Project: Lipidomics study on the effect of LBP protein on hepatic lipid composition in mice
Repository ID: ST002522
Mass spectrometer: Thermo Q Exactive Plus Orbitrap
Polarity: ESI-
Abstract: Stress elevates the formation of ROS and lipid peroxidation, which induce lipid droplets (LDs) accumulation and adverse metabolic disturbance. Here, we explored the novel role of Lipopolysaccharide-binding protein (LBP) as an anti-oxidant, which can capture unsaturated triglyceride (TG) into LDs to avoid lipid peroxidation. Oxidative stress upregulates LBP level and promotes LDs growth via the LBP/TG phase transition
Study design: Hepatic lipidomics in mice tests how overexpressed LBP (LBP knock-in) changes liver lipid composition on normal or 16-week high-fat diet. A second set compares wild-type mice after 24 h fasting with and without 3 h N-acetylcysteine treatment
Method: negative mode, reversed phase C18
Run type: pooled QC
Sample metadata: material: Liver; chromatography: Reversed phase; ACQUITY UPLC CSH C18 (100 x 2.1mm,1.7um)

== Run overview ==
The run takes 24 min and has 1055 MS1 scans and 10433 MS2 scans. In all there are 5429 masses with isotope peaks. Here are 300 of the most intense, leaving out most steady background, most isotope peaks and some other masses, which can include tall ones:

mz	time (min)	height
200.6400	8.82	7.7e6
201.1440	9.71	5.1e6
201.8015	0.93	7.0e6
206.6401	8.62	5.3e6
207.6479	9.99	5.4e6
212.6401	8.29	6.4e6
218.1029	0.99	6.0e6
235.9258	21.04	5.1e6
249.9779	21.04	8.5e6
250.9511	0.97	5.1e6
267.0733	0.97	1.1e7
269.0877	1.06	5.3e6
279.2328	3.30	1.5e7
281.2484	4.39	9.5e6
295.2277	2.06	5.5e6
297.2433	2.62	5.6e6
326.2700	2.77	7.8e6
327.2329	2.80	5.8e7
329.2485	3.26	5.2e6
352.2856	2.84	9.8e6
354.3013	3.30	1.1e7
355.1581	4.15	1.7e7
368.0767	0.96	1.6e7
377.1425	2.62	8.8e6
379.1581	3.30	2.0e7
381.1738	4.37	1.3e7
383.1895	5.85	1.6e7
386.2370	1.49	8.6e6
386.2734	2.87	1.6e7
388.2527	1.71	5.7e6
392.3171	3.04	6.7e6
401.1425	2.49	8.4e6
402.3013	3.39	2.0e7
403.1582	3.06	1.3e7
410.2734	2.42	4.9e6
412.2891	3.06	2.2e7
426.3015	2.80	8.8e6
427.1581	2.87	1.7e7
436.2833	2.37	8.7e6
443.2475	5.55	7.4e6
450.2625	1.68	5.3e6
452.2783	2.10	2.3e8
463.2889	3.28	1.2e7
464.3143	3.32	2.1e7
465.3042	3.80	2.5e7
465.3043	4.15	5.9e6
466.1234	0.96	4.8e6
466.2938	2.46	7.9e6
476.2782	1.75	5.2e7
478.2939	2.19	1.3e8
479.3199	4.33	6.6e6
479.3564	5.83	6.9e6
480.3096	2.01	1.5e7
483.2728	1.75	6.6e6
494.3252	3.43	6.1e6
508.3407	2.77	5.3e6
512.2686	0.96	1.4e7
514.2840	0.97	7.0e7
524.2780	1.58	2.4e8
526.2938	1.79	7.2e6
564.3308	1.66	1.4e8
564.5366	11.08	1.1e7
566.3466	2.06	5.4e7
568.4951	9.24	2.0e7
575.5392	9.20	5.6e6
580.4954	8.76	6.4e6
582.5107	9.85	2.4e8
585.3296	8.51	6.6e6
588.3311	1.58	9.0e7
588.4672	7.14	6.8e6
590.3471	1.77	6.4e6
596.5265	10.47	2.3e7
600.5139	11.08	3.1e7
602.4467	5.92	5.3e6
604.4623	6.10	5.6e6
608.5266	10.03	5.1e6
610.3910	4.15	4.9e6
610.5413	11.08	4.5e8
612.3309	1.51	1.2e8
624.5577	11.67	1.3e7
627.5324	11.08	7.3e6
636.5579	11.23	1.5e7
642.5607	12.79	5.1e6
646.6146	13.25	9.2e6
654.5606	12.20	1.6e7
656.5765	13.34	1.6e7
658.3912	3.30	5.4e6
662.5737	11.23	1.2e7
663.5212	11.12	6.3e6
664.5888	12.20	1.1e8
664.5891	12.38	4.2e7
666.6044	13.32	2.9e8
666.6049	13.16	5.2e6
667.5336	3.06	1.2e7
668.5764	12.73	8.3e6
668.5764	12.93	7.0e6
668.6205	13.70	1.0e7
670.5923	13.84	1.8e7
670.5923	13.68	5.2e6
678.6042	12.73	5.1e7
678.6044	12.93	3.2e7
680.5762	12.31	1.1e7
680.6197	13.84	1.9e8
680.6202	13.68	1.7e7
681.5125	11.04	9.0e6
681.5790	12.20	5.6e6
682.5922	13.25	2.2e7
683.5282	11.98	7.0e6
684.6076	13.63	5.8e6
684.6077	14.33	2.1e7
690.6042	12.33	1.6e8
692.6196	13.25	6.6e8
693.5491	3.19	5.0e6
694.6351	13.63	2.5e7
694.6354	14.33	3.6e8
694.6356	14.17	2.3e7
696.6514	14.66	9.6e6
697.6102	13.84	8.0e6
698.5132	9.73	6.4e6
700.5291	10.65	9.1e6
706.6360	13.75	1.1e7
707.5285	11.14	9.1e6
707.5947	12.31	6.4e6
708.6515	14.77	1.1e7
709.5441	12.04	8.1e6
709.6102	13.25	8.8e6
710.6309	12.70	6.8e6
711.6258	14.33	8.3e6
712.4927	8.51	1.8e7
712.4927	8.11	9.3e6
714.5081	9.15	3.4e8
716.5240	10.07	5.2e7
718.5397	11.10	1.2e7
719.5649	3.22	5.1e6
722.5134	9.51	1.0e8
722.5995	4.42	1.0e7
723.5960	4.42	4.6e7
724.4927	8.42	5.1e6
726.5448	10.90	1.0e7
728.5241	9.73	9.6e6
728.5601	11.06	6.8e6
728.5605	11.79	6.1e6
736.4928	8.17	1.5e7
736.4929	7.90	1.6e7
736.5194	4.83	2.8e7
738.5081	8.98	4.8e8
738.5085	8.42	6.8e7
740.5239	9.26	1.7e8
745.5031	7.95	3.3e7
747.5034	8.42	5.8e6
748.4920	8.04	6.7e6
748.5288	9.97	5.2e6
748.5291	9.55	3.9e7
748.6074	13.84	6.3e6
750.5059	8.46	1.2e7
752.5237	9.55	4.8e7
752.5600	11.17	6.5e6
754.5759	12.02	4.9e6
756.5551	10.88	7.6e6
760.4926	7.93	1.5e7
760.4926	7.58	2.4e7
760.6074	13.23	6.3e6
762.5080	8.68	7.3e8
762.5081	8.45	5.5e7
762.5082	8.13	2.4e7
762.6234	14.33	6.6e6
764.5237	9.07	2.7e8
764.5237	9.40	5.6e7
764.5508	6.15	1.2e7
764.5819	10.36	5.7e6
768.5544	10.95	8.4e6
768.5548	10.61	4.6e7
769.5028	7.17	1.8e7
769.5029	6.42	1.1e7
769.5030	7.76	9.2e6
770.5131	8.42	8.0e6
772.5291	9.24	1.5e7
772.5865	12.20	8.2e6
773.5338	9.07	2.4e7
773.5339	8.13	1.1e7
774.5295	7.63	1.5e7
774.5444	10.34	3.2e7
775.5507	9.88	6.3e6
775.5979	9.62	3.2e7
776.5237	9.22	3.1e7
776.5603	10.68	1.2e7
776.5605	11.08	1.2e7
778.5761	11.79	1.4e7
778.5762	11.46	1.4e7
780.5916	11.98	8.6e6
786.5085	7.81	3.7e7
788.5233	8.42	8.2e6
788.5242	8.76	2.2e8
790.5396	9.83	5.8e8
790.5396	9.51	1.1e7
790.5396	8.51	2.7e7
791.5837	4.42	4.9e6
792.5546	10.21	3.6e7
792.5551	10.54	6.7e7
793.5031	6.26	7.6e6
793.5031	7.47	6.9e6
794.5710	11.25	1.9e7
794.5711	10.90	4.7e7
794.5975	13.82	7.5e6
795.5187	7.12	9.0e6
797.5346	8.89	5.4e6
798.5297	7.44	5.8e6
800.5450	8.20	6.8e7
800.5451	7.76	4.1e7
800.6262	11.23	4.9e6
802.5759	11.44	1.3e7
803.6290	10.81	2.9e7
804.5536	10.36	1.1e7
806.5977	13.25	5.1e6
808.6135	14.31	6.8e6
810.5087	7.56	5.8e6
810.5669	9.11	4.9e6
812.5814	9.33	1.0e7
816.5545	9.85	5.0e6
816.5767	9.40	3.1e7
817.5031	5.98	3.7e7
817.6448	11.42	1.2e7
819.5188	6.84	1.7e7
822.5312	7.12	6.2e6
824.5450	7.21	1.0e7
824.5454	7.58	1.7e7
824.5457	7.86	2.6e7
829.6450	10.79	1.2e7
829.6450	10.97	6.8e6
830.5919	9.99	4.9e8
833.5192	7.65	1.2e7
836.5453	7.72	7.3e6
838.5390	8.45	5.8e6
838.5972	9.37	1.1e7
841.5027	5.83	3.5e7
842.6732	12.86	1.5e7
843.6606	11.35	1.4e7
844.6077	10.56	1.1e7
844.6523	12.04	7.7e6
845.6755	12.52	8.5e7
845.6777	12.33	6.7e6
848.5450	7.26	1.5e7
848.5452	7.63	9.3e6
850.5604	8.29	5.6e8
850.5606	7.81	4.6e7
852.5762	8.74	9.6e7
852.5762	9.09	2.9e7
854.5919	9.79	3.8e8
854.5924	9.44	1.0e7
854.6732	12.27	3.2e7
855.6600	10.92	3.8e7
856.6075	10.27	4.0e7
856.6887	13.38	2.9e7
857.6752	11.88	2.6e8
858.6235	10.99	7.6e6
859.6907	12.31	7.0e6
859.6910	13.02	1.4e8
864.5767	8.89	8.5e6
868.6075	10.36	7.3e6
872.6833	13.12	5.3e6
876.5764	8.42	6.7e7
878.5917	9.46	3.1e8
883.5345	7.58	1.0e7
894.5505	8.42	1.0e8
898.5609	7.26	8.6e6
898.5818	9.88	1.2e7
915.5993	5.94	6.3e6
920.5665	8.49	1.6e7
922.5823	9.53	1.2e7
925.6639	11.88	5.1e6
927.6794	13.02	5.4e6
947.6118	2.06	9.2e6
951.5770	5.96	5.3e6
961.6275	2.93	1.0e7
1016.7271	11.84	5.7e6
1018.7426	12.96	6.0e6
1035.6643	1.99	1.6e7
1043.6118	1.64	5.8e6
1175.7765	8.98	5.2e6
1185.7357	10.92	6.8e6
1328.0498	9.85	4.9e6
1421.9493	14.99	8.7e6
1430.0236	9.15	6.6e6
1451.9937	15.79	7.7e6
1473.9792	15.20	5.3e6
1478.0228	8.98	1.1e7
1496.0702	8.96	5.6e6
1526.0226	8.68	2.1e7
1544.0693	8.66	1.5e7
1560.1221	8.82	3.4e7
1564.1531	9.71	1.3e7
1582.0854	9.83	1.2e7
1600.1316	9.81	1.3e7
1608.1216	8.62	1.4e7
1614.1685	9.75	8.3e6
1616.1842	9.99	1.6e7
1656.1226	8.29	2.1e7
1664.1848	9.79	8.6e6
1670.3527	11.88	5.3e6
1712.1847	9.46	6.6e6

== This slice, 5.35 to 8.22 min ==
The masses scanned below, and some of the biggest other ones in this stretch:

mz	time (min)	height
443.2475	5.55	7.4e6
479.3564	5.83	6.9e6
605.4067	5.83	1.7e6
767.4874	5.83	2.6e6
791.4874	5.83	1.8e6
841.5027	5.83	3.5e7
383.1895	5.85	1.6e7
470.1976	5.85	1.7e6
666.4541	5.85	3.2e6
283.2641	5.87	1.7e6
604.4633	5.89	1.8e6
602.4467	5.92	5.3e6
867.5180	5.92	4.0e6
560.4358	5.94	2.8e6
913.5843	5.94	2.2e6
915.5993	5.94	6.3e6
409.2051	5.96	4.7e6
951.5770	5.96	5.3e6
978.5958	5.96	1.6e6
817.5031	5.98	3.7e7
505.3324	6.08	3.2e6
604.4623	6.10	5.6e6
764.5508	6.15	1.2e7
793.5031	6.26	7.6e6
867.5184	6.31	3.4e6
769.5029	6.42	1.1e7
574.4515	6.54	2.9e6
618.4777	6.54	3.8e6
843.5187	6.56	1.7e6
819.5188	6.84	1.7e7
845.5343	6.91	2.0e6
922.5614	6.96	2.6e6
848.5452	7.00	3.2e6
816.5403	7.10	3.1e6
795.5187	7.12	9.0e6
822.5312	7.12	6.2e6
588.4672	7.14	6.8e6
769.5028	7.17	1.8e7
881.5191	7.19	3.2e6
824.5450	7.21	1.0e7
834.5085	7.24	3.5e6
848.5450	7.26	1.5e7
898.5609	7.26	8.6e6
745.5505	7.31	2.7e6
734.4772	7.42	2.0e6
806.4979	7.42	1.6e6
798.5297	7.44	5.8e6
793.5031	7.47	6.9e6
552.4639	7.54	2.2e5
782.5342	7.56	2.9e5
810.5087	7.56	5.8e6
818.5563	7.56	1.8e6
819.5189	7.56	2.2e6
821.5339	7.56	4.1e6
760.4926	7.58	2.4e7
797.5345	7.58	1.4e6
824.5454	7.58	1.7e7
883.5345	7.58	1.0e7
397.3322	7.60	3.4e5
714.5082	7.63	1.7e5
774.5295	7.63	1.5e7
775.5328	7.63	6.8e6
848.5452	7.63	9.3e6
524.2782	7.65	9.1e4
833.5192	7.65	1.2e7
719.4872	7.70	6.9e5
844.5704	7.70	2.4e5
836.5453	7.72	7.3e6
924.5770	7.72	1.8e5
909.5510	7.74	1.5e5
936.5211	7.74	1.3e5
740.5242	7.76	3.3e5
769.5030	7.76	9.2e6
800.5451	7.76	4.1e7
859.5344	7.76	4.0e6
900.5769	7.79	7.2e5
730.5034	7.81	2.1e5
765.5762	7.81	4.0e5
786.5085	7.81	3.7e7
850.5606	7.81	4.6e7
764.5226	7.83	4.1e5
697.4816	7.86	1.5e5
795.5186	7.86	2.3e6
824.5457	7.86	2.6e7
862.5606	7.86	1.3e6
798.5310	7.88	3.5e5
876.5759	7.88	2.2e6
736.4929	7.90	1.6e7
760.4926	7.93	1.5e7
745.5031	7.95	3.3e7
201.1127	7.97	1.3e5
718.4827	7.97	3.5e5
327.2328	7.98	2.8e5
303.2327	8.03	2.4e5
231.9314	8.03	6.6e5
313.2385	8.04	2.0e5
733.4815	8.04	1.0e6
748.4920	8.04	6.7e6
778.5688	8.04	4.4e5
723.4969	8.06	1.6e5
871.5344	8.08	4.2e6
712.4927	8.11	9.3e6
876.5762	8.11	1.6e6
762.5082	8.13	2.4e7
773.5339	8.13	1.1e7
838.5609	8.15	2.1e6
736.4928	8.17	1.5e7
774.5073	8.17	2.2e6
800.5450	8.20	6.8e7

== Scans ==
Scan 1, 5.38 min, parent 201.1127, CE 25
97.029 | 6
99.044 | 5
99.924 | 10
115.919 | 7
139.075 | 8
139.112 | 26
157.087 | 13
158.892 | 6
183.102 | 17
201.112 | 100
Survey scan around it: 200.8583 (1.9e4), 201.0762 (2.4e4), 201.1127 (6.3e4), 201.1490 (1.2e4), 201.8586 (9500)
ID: Ion C10H17O4-, likely [M-H]- of C10H18O4; structure open. This scan alone may not settle the call. The spectrum may be mixed.
Peak assignments:
  97.029 C5H5O2-
  139.075 C8H11O2- loss of C2H6O2
  139.112 C9H15O- loss of CH2O3
  157.087 C8H13O3- loss of C2H4O
  183.102 C10H15O3- loss of H2O
  201.112 C10H17O4- precursor
Structure candidates for C10H18O4 [M-H]-, most likely first:
  Sebacic acid, O=C(O)CCCCCCCCC(=O)O (0.13)
  not listed (0.87)

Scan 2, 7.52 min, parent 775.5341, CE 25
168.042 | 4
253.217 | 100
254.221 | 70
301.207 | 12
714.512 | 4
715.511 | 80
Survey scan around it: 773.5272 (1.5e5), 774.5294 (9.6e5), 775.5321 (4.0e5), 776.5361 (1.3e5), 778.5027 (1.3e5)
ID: Ion formula C41H77NO10P-; adduct and structure open. What was isolated is the M+1 isotope of that ion.

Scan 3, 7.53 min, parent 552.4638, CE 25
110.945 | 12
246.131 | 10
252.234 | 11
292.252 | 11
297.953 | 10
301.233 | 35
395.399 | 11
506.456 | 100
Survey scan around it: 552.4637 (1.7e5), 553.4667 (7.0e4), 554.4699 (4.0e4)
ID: Ion formula C33H62NO5-; adduct and structure open.
Peak assignments:
  252.234 C16H30NO-
  506.456 C32H60NO3- loss of CH2O2

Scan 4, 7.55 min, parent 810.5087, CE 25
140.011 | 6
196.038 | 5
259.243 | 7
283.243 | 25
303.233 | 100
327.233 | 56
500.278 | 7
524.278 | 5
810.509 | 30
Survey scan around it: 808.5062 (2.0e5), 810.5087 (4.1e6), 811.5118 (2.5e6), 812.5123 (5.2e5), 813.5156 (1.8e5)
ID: Lipid: PE 20:4_22:6 (C47H74NO8P, [M-H]-).
Peak assignments:
  140.011 C2H7NO4P-
  196.038 C5H11NO5P-
  259.243 C19H31-
  283.243 C21H31-
  303.233 C20H31O2-
  327.233 C22H31O2-
  500.278 C25H43NO7P-
  524.278 C27H43NO7P-
  810.509 C47H73NO8P- precursor

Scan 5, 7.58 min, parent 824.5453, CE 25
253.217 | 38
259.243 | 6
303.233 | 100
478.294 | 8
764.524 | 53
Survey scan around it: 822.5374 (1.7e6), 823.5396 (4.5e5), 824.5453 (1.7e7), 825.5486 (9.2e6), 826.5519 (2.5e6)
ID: [M+HCOO]- of PC 16:1_20:4, C44H78NO8P (rule-based lipid annotation).
Peak assignments:
  253.217 C16H29O2-
  259.243 C19H31-
  303.233 C20H31O2-
  478.294 C23H45NO7P-
  764.524 C43H75NO8P- loss of C2H4O2

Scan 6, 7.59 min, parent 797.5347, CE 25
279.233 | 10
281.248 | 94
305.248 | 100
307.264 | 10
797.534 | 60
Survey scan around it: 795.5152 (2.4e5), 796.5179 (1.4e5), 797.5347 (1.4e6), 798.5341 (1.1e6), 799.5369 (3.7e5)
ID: Lipid: PG 18:1_20:3 (C44H79O10P, [M-H]-).
Peak assignments:
  279.233 C18H31O2-
  281.248 C18H33O2-
  305.248 C20H33O2-
  307.264 C20H35O2-
  797.534 C44H78O10P- precursor

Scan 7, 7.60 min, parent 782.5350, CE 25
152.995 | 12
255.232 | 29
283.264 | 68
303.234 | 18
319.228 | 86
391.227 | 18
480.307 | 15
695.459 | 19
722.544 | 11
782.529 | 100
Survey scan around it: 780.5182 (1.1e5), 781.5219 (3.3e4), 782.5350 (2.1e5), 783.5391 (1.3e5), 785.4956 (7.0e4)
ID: Ion formula C43H77NO9P-; adduct and structure open. Likely class: Glycerophospholipids.
Peak assignments:
  152.995 C3H6O5P-
  255.232 C16H31O2-
  283.264 C18H35O2-
  319.228 C20H31O3-
  391.227 C26H31O3-
  782.529 C43H77NO9P- precursor

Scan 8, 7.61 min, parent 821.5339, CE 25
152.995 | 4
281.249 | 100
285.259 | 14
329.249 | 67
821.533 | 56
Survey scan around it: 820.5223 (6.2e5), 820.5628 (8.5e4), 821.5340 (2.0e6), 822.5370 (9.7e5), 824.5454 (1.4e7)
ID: PG 18:1_22:5, C46H79O10P, [M-H]-; phosphatidylglycerol (or its isomer BMP) by its class-specific fragments.
Peak assignments:
  152.995 C3H6O5P-
  281.249 C18H33O2-
  285.259 C21H33-
  329.249 C22H33O2-
  821.533 C46H78O10P- precursor

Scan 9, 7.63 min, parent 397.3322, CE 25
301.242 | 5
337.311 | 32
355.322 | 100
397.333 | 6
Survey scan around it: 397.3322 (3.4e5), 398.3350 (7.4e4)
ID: Ion formula C24H45O4-; adduct and structure open. Likely class: Fatty Acyls.
Peak assignments:
  337.311 C22H41O2- loss of C2H4O2
  355.322 C22H43O3- loss of C2H2O
  397.333 C24H45O4- precursor

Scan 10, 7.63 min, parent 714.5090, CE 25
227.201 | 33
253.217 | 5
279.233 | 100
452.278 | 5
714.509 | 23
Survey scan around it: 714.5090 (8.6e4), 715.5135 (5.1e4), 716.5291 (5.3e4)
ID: Ion formula C39H73NO8P-; adduct and structure open. Likely class: Glycerophospholipids.
Peak assignments:
  227.201 C14H27O2-
  253.217 C16H29O2-
  279.233 C18H31O2-
  452.278 C21H43NO7P-
  714.509 C39H73NO8P- precursor

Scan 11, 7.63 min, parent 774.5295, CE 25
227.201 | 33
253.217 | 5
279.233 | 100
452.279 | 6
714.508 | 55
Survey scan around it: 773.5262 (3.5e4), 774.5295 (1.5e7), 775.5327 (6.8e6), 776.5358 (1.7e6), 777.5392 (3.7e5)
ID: The fragments point to phosphatidylcholine: PC 14:0_18:2, C40H76NO8P, [M+HCOO]-.
Peak assignments:
  227.201 C14H27O2-
  253.217 C16H29O2-
  279.233 C18H31O2-
  452.279 C21H43NO7P-
  714.508 C39H73NO8P- loss of C2H4O2

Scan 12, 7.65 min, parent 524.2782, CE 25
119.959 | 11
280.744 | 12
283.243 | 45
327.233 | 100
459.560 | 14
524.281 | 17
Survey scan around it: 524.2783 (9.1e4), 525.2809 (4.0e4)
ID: A weak lead: LPE 22:6, C27H44NO7P, [M-H]-.
Peak assignments:
  283.243 C21H31-
  327.233 C22H31O2-
  524.281 C27H43NO7P- precursor

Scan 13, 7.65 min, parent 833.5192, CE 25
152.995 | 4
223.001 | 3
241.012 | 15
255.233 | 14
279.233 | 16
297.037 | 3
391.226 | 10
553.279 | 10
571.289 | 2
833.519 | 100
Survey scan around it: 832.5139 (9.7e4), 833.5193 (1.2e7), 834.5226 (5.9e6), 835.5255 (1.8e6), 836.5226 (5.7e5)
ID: phosphatidylinositol; PI 16:0_18:2; C43H79O13P; [M-H]-.
Peak assignments:
  152.995 C3H6O5P-
  223.001 C6H8O7P-
  241.012 C6H10O8P-
  255.233 C16H31O2-
  279.233 C18H31O2-
  297.037 C9H14O9P-
  391.226 C19H36O6P-
  553.279 C25H46O11P-
  571.289 C25H48O12P-
  833.519 C43H78O13P- precursor

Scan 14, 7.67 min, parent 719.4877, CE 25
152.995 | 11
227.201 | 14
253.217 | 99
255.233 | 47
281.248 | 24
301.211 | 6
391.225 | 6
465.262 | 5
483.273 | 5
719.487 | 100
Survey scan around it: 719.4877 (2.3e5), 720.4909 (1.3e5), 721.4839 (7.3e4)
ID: Level 3: PG 16:0_16:1 | C38H73O10P | [M-H]-.
Peak assignments:
  227.201 C14H27O2-
  253.217 C16H29O2-
  255.233 C16H31O2-
  281.248 C18H33O2-
  391.225 C19H36O6P-
  465.262 C22H42O8P-
  483.273 C22H44O9P-
  719.487 C38H72O10P- precursor

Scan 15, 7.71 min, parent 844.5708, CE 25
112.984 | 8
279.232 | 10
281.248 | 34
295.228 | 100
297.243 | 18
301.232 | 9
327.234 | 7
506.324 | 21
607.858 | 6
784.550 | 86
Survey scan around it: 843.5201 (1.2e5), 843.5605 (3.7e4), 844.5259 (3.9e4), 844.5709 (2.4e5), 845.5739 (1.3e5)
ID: [M+HCOO]- of PC 36:3;O, C44H82NO9P.
Peak assignments:
  279.232 C18H31O2-
  281.248 C18H33O2-
  295.228 C18H31O3-
  297.243 C18H33O3-
  506.324 C25H49NO7P-
  784.550 C43H79NO9P- loss of C2H4O2

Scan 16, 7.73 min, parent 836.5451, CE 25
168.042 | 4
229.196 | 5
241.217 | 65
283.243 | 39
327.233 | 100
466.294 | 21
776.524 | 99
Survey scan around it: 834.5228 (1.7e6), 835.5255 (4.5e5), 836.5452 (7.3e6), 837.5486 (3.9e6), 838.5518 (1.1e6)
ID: [M+HCOO]- of PC 15:0_22:6, C45H78NO8P (rule-based lipid annotation).
Peak assignments:
  168.042 C4H11NO4P-
  229.196 C17H25-
  241.217 C15H29O2-
  283.243 C21H31-
  327.233 C22H31O2-
  466.294 C22H45NO7P-
  776.524 C44H75NO8P- loss of C2H4O2

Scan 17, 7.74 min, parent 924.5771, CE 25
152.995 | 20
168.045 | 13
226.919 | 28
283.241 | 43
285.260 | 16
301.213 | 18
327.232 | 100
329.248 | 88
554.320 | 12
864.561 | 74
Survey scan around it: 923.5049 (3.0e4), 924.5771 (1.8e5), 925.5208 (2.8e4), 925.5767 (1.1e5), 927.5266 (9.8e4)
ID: A weak lead: PC 44:11, C52H82NO8P, [M+HCOO]-.
Peak assignments:
  152.995 C3H6O5P-
  168.045 C11H6NO-
  327.232 C22H31O2-
  329.248 C22H33O2-

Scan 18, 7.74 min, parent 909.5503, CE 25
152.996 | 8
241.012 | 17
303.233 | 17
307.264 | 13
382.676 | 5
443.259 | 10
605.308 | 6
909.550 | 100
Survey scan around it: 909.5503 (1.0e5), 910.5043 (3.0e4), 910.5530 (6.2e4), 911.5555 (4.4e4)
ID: PI 20:2_20:4, C49H83O13P, [M-H]-; phosphatidylinositol by its class-specific fragments.
Peak assignments:
  152.996 C3H6O5P-
  241.012 C6H10O8P-
  303.233 C20H31O2-
  307.264 C20H35O2-
  443.259 C30H35O3-
  605.308 C29H50O11P-
  909.550 C49H82O13P- precursor

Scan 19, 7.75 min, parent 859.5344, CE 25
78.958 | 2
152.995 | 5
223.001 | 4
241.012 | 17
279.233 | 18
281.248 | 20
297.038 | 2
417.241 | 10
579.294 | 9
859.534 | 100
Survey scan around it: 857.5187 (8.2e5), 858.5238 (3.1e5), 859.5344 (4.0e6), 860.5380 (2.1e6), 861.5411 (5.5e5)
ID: [M-H]- of PI 18:1_18:2, C45H81O13P (rule-based lipid annotation).
Peak assignments:
  152.995 C3H6O5P-
  223.001 C6H8O7P-
  241.012 C6H10O8P-
  279.233 C18H31O2-
  281.248 C18H33O2-
  297.038 C9H14O9P-
  417.241 C21H38O6P-
  579.294 C27H48O11P-
  859.534 C45H80O13P- precursor

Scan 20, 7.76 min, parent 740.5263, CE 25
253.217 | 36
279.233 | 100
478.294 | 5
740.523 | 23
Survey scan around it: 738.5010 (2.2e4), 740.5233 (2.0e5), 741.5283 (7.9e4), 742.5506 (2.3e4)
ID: Ion C41H75NO8P-, likely [M-H]- of C41H76NO8P; structure open. Likely class: Glycerophospholipids.
Peak assignments:
  253.217 C16H29O2-
  279.233 C18H31O2-
  478.294 C23H45NO7P-
  740.523 C41H75NO8P- precursor

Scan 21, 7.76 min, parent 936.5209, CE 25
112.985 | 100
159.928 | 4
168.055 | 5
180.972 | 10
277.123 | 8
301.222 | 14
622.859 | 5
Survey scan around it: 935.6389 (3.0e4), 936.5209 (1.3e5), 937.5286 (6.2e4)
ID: Ion formula probably C47H78F3NO12P-. This ion alone may not settle the call.
Peak assignments:
  180.972 CH4F2O6P-
  277.123 C19H17O2-

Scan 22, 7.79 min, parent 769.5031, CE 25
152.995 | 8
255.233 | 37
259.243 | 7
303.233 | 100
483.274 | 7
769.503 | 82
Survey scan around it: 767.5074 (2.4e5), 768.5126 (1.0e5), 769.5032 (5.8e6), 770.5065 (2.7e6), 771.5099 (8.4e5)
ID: The fragments point to phosphatidylglycerol (or its isomer BMP): PG 16:0_20:4, C42H75O10P, [M-H]-.
Peak assignments:
  152.995 C3H6O5P-
  255.233 C16H31O2-
  259.243 C19H31-
  303.233 C20H31O2-
  769.503 C42H74O10P- precursor

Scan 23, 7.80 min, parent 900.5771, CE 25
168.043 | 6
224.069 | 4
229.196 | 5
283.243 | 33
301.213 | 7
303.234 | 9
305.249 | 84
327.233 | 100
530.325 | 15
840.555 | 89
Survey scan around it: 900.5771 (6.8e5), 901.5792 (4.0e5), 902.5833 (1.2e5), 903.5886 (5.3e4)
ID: Fragments are those of a phosphatidylcholine. Mass fits PC 20:3_22:6, C50H82NO8P, as [M+HCOO]-.
Peak assignments:
  168.043 C4H11NO4P-
  224.069 C7H15NO5P-
  229.196 C17H25-
  283.243 C21H31-
  303.234 C20H31O2-
  305.249 C20H33O2-
  327.233 C22H31O2-
  530.325 C27H49NO7P-
  840.555 C49H79NO8P- loss of C2H4O2

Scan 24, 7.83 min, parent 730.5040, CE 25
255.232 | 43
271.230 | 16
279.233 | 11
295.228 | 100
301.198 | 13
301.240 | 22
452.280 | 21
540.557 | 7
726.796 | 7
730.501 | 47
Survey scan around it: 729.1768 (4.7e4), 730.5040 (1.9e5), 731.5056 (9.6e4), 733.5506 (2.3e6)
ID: [M-H]- of PE 34:2;O, C39H74NO9P.
Peak assignments:
  255.232 C16H31O2-
  271.230 C19H29N-•
  279.233 C18H31O2-
  295.228 C18H31O3-
  301.240 C20H31NO-•
  730.501 C39H73NO9P- precursor

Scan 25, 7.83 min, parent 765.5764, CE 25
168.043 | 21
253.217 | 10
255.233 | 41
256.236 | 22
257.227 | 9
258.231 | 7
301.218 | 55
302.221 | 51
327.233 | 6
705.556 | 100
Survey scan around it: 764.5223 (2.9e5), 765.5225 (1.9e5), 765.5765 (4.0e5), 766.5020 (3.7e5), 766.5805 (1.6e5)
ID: Likely the lipid SM 34:0;O3 (C39H81N2O7P, [M+HCOO]-).
Peak assignments:
  168.043 C4H11NO4P-
  253.217 C16H29O2-
  255.233 C16H31O2-
  257.227 C19H29-
  327.233 C22H31O2-
  705.556 C38H78N2O7P- loss of C2H4O2

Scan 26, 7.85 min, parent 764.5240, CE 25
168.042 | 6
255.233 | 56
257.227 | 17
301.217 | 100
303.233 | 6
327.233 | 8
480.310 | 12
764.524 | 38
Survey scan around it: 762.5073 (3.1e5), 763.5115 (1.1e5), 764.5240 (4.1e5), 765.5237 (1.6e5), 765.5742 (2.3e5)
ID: Ion formula C43H75NO8P-; adduct and structure open. Likely class: Glycerophospholipids.
Peak assignments:
  168.042 C4H11NO4P-
  255.233 C16H31O2-
  257.227 C19H29-
  301.217 C20H29O2-
  303.233 C20H31O2-
  327.233 C22H31O2-
  480.310 C23H47NO7P-
  764.524 C43H75NO8P- precursor

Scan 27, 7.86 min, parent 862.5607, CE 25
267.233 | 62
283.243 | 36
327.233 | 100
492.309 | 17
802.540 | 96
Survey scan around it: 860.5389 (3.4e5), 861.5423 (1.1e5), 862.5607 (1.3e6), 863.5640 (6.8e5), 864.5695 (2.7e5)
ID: Lipid: PC 17:1_22:6 (C47H80NO8P, [M+HCOO]-).
Peak assignments:
  267.233 C17H31O2-
  283.243 C21H31-
  327.233 C22H31O2-
  492.309 C24H47NO7P-
  802.540 C46H77NO8P- loss of C2H4O2

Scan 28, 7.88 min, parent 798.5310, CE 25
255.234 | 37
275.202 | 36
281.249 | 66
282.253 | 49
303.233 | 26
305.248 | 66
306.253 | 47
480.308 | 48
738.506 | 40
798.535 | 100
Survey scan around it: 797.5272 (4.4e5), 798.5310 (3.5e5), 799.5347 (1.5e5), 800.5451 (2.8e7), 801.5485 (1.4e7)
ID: PC 16:0_18:4, C42H76NO8P, [M+HCOO]-; phosphatidylcholine by its class-specific fragments.
Peak assignments:
  255.234 C16H31O2-
  275.202 C18H27O2-
  281.249 C18H33O2-
  303.233 C20H31O2-
  305.248 C20H33O2-
  480.308 C23H47NO7P-
  738.506 C41H73NO8P- loss of C2H4O2
  798.535 C43H77NO10P- precursor

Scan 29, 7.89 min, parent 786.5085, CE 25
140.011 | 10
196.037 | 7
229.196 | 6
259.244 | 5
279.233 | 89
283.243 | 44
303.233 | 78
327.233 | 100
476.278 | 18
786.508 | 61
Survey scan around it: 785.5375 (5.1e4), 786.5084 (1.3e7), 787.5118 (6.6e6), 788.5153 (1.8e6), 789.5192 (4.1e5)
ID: phosphatidylethanolamine; PE 40:8; C45H74NO8P; [M-H]-.
Peak assignments:
  140.011 C2H7NO4P-
  196.037 C5H11NO5P-
  229.196 C17H25-
  279.233 C18H31O2-
  283.243 C21H31-
  303.233 C20H31O2-
  327.233 C22H31O2-
  476.278 C23H43NO7P-
  786.508 C45H73NO8P- precursor

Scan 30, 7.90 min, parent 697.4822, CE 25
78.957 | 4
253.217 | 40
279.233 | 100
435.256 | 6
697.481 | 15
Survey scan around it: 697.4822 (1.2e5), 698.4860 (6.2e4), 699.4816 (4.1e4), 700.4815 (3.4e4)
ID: Ion C39H70O8P-, likely [M-H]- of C39H71O8P; structure open. Likely class: Glycerophospholipids.
Peak assignments:
  253.217 C16H29O2-
  279.233 C18H31O2-
  697.481 C39H70O8P- precursor

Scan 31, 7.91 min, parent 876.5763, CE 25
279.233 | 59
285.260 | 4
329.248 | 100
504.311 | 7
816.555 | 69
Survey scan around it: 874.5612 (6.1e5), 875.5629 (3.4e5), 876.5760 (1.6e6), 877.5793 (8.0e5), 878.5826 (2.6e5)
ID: Lipid: PC 18:2_22:5 (C48H82NO8P, [M+HCOO]-).
Peak assignments:
  279.233 C18H31O2-
  329.248 C22H33O2-
  504.311 C25H47NO7P-
  816.555 C47H79NO8P- loss of C2H4O2

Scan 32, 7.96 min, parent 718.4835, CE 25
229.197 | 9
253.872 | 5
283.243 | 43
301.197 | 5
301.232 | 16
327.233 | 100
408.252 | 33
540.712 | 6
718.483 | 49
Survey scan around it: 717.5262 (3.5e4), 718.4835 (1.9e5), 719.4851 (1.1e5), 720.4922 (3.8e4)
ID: [M-H]- of PE O-36:7, C41H70NO7P.
Peak assignments:
  229.197 C17H25-
  283.243 C21H31-
  301.197 C23H25-
  327.233 C22H31O2-
  408.252 C19H39NO6P-
  718.483 C41H69NO7P- precursor

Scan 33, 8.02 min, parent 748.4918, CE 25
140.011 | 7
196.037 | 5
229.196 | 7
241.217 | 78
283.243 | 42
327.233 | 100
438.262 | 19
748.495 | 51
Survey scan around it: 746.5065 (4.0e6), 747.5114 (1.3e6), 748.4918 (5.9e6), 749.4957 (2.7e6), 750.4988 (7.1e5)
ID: PE 15:0_22:6, C42H72NO8P, [M-H]-; phosphatidylethanolamine by its class-specific fragments. Double-bond positions are not determined.
Peak assignments:
  140.011 C2H7NO4P-
  196.037 C5H11NO5P-
  229.196 C17H25-
  241.217 C15H29O2-
  283.243 C21H31-
  327.233 C22H31O2-
  438.262 C20H41NO7P-
  748.495 C42H71NO8P- precursor

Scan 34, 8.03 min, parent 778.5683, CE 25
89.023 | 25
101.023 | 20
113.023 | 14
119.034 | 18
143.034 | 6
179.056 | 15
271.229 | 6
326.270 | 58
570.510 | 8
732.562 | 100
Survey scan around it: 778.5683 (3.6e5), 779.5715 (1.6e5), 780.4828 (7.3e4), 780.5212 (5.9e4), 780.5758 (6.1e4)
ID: Ion formula C41H80NO12-; adduct and structure open.
Peak assignments:
  101.023 C4H5O3-
  119.034 C4H7O4-
  143.034 C6H7O4-
  179.056 C6H11O6-
  326.270 C19H36NO3-
  570.510 C34H68NO5-
  732.562 C40H78NO10- loss of CH2O2

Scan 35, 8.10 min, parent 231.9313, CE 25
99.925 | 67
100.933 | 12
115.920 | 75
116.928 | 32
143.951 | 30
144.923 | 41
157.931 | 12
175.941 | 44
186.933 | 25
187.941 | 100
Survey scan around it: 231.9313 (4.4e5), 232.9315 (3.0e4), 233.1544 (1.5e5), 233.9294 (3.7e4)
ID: Likely inorganic or metal-containing ion.

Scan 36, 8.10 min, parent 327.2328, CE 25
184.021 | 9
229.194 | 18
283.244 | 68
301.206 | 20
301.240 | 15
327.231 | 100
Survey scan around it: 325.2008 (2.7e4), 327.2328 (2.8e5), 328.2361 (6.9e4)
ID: Ion formula probably C22H31O2-. Possibly formed in the source.
Peak assignments:
  283.244 C21H31- loss of CO2
  327.231 C22H31O2- precursor

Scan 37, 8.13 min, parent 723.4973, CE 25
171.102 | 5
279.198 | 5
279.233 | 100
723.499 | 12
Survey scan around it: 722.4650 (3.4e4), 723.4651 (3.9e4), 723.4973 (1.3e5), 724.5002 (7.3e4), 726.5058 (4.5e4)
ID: Ion formula probably C41H72O8P-. This ion alone may not settle the call.
Peak assignments:
  171.102 C9H15O3-
  279.233 C18H31O2-
  723.499 C41H72O8P- precursor

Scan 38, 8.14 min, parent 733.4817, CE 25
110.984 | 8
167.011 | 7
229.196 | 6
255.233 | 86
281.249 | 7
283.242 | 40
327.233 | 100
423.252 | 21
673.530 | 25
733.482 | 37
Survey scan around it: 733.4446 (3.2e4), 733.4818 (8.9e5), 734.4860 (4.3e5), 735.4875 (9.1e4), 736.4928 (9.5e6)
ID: [M-H]- of C42H71O8P: CCC=CCC=CCC=CCC=CCC=CCC=CCCC(=O)OC(COC(=O)CCCCCCCCCCCCCCC)COP(=O)(O)OC, or an isomer much like it. Likely class: Glycerophospholipids.
Peak assignments:
  167.011 C4H8O5P-
  229.196 C17H25-
  255.233 C16H31O2-
  281.249 C18H33O2-
  283.242 C21H31-
  327.233 C22H31O2-
  423.252 C20H40O7P-
  733.482 C42H70O8P- precursor
Structure candidates for C42H71O8P [M-H]-, most likely first:
  CCC=CCC=CCC=CCC=CCC=CCC=CCCC(=O)OC(COC(=O)CCCCCCCCCCCCCCC)COP(=O)(O)OC (0.15)
  CCC=CCC=CCC=CCC=CCC=CCC=CCCC(=O)OC(COC(=O)CCCCCCCCCCCCCC)COP(=O)(O)OCC (0.07)
  CCC=CCC=CCC=CCC=CCC=CCC=CCCC(=O)OCC(COP(=O)(O)OC)OC(=O)CCCCCCCCCCCCCCC (in silico) (0.04)
  CCC=CCC=CCC=CCC=CCC=CCCCC(=O)OC(COC(=O)CCCCCCCC=CCCCCCCCC)COP(=O)(O)OC (0.03)
  not listed (0.71)

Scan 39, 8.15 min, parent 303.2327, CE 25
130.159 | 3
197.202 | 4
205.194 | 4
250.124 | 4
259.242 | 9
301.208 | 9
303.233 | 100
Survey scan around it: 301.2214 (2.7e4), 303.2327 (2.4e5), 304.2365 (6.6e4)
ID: Ion formula C20H31O2-; adduct and structure open. This scan alone may not settle the call.

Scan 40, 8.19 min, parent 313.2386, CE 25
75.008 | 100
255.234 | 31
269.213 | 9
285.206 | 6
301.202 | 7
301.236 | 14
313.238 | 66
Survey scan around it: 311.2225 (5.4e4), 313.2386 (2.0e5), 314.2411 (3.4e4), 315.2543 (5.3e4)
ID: Ion formula probably C18H33O4-. Possibly formed in the source.

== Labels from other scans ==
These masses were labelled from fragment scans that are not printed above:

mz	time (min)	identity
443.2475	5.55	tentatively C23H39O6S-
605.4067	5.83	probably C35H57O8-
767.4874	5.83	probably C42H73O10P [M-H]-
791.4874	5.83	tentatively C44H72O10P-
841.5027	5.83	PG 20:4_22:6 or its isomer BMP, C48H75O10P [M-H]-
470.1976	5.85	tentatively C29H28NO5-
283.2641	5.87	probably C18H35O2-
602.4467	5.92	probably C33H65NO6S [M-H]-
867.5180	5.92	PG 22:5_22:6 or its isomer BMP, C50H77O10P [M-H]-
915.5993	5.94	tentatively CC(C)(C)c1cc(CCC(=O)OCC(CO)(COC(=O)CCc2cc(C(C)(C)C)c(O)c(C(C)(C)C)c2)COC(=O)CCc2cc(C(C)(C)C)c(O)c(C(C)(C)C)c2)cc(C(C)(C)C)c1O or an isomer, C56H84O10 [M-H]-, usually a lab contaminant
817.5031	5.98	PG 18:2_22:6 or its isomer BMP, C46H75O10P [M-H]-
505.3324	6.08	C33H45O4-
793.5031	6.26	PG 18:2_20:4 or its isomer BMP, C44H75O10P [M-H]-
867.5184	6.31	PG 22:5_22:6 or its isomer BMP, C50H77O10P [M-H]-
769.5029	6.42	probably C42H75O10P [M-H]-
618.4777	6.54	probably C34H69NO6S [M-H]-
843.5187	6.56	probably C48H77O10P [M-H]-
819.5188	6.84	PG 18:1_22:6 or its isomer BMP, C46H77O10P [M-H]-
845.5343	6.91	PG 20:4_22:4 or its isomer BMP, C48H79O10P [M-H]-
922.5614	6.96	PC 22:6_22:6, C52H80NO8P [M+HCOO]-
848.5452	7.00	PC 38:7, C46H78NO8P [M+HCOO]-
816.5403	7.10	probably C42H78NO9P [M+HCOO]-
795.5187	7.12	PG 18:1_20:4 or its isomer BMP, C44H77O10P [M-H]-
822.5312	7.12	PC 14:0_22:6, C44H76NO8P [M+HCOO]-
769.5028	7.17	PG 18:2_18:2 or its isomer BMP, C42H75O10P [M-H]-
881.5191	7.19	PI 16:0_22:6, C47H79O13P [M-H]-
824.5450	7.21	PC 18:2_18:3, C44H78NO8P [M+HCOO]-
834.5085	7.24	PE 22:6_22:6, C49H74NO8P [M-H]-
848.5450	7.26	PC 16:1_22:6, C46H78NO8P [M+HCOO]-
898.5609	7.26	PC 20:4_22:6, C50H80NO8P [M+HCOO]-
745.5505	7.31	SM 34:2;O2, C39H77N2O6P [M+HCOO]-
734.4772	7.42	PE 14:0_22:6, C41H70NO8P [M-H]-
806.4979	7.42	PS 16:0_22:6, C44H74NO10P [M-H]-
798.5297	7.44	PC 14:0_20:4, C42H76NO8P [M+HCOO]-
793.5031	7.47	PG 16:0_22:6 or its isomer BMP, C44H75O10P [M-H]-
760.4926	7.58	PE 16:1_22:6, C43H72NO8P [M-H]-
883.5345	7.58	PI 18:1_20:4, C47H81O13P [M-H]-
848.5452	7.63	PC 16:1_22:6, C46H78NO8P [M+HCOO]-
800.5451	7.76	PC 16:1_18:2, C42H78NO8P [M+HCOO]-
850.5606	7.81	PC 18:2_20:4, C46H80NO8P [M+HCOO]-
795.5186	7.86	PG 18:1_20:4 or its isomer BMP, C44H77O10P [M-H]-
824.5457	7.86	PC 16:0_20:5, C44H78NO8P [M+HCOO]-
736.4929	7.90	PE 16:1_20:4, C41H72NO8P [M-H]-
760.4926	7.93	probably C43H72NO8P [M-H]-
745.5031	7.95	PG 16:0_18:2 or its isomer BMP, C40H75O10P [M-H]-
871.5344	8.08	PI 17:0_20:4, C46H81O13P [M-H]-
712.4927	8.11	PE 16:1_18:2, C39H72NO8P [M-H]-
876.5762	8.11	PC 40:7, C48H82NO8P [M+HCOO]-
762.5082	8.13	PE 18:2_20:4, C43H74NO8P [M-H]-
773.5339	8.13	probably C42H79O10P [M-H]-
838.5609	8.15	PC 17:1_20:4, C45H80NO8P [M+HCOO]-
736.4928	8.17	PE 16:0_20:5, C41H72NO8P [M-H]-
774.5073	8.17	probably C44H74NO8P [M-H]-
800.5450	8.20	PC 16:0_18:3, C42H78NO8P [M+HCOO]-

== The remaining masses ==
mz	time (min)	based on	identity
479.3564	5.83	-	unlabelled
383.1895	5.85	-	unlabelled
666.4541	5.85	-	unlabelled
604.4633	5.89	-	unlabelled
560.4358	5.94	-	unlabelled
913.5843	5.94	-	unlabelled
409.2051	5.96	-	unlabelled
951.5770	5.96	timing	probably [M+Cl]- of the molecule that gives 915.5993 (C56H84O10), usually a lab contaminant
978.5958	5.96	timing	probably [M+NO3]- of the molecule that gives 915.5993 (C56H84O10), usually a lab contaminant
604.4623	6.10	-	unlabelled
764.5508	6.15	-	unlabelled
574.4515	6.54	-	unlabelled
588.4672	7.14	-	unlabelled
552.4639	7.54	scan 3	C33H62NO5-
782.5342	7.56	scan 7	C43H77NO9P-
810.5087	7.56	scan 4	PE 20:4_22:6, C47H74NO8P [M-H]-
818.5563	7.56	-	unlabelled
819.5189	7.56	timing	probably [M+Na-2H]- of the molecule that gives 797.5345 (PG 18:1_20:3 or its isomer BMP)
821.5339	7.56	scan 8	PG 18:1_22:5 or its isomer BMP, C46H79O10P [M-H]-
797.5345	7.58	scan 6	PG 18:1_20:3 or its isomer BMP, C44H79O10P [M-H]-
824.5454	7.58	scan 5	PC 16:1_20:4, C44H78NO8P [M+HCOO]-
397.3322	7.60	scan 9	C24H45O4-
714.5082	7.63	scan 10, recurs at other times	C39H73NO8P- (perhaps background, or a peak's tail)
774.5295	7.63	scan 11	PC 14:0_18:2, C40H76NO8P [M+HCOO]-
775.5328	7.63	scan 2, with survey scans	probably an isotope peak of 774.5295
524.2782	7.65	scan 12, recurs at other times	tentatively LPE 22:6, C27H44NO7P [M-H]- (perhaps background, or a peak's tail)
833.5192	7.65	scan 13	PI 16:0_18:2, C43H79O13P [M-H]-
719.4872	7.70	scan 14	PG 16:0_16:1 or its isomer BMP, C38H73O10P [M-H]-
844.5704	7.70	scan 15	PC 36:3;O, C44H82NO9P [M+HCOO]-
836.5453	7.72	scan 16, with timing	PC 15:0_22:6, C45H78NO8P [M+HCOO]-, though it may just be [M-H+CH3COONa]- of the molecule that gives 800.5451 (PC 16:1_18:2)
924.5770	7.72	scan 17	tentatively PC 44:11, C52H82NO8P [M+HCOO]-
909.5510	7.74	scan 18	PI 20:2_20:4, C49H83O13P [M-H]-
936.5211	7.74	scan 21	tentatively C47H78F3NO12P-
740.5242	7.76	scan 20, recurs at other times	probably C41H76NO8P [M-H]- (perhaps background, or a peak's tail)
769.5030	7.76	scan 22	PG 16:0_20:4 or its isomer BMP, C42H75O10P [M-H]-
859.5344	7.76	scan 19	PI 18:1_18:2, C45H81O13P [M-H]-
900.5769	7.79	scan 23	PC 20:3_22:6, C50H82NO8P [M+HCOO]-
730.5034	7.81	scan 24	PE 34:2;O, C39H74NO9P [M-H]-
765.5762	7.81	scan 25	likely SM 34:0;O3, C39H81N2O7P [M+HCOO]-
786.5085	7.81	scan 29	PE 40:8, C45H74NO8P [M-H]-
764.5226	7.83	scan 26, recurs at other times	C43H75NO8P- (perhaps background, or a peak's tail)
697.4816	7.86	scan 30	probably C39H71O8P [M-H]-
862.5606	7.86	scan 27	PC 17:1_22:6, C47H80NO8P [M+HCOO]-
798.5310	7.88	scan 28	PC 16:0_18:4, C42H76NO8P [M+HCOO]-
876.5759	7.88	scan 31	PC 18:2_22:5, C48H82NO8P [M+HCOO]-
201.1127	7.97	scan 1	probably C10H18O4 [M-H]- (the spectrum may be mixed)
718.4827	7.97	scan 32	PE O-36:7, C41H70NO7P [M-H]-
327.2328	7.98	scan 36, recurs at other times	tentatively C22H31O2- (perhaps background, or a peak's tail)
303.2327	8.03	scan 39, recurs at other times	probably C20H31O2- (perhaps background, or a peak's tail)
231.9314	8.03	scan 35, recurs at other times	probably an inorganic or metal-containing ion (perhaps background, or a peak's tail)
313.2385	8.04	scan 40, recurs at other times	tentatively C18H33O4- (perhaps background, or a peak's tail)
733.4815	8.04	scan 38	CCC=CCC=CCC=CCC=CCC=CCC=CCCC(=O)OC(COC(=O)CCCCCCCCCCCCCCC)COP(=O)(O)OC or an isomer, C42H71O8P [M-H]-
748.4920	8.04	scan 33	PE 15:0_22:6, C42H72NO8P [M-H]-
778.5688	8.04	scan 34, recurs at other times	C41H80NO12- (perhaps background, or a peak's tail)
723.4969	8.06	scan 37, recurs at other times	tentatively C41H72O8P- (perhaps background, or a peak's tail)

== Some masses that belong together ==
- At 5.94 min, 3 masses probably come from one molecule, tentatively CC(C)(C)c1cc(CCC(=O)OCC(CO)(COC(=O)CCc2cc(C(C)(C)C)c(O)c(C(C)(C)C)c2)COC(=O)CCc2cc(C(C)(C)C)c(O)c(C(C)(C)C)c2)cc(C(C)(C)C)c1O or an isomer (C56H84O10), usually a lab contaminant: 915.5993 [M-H]-, 951.5770 [M+Cl]- and 978.5958 [M+NO3]-.
- At 7.58 min, 2 masses probably come from one molecule, PG 18:1_20:3 or its isomer BMP (C44H79O10P): 797.5345 [M-H]- and 819.5189 [M+Na-2H]-.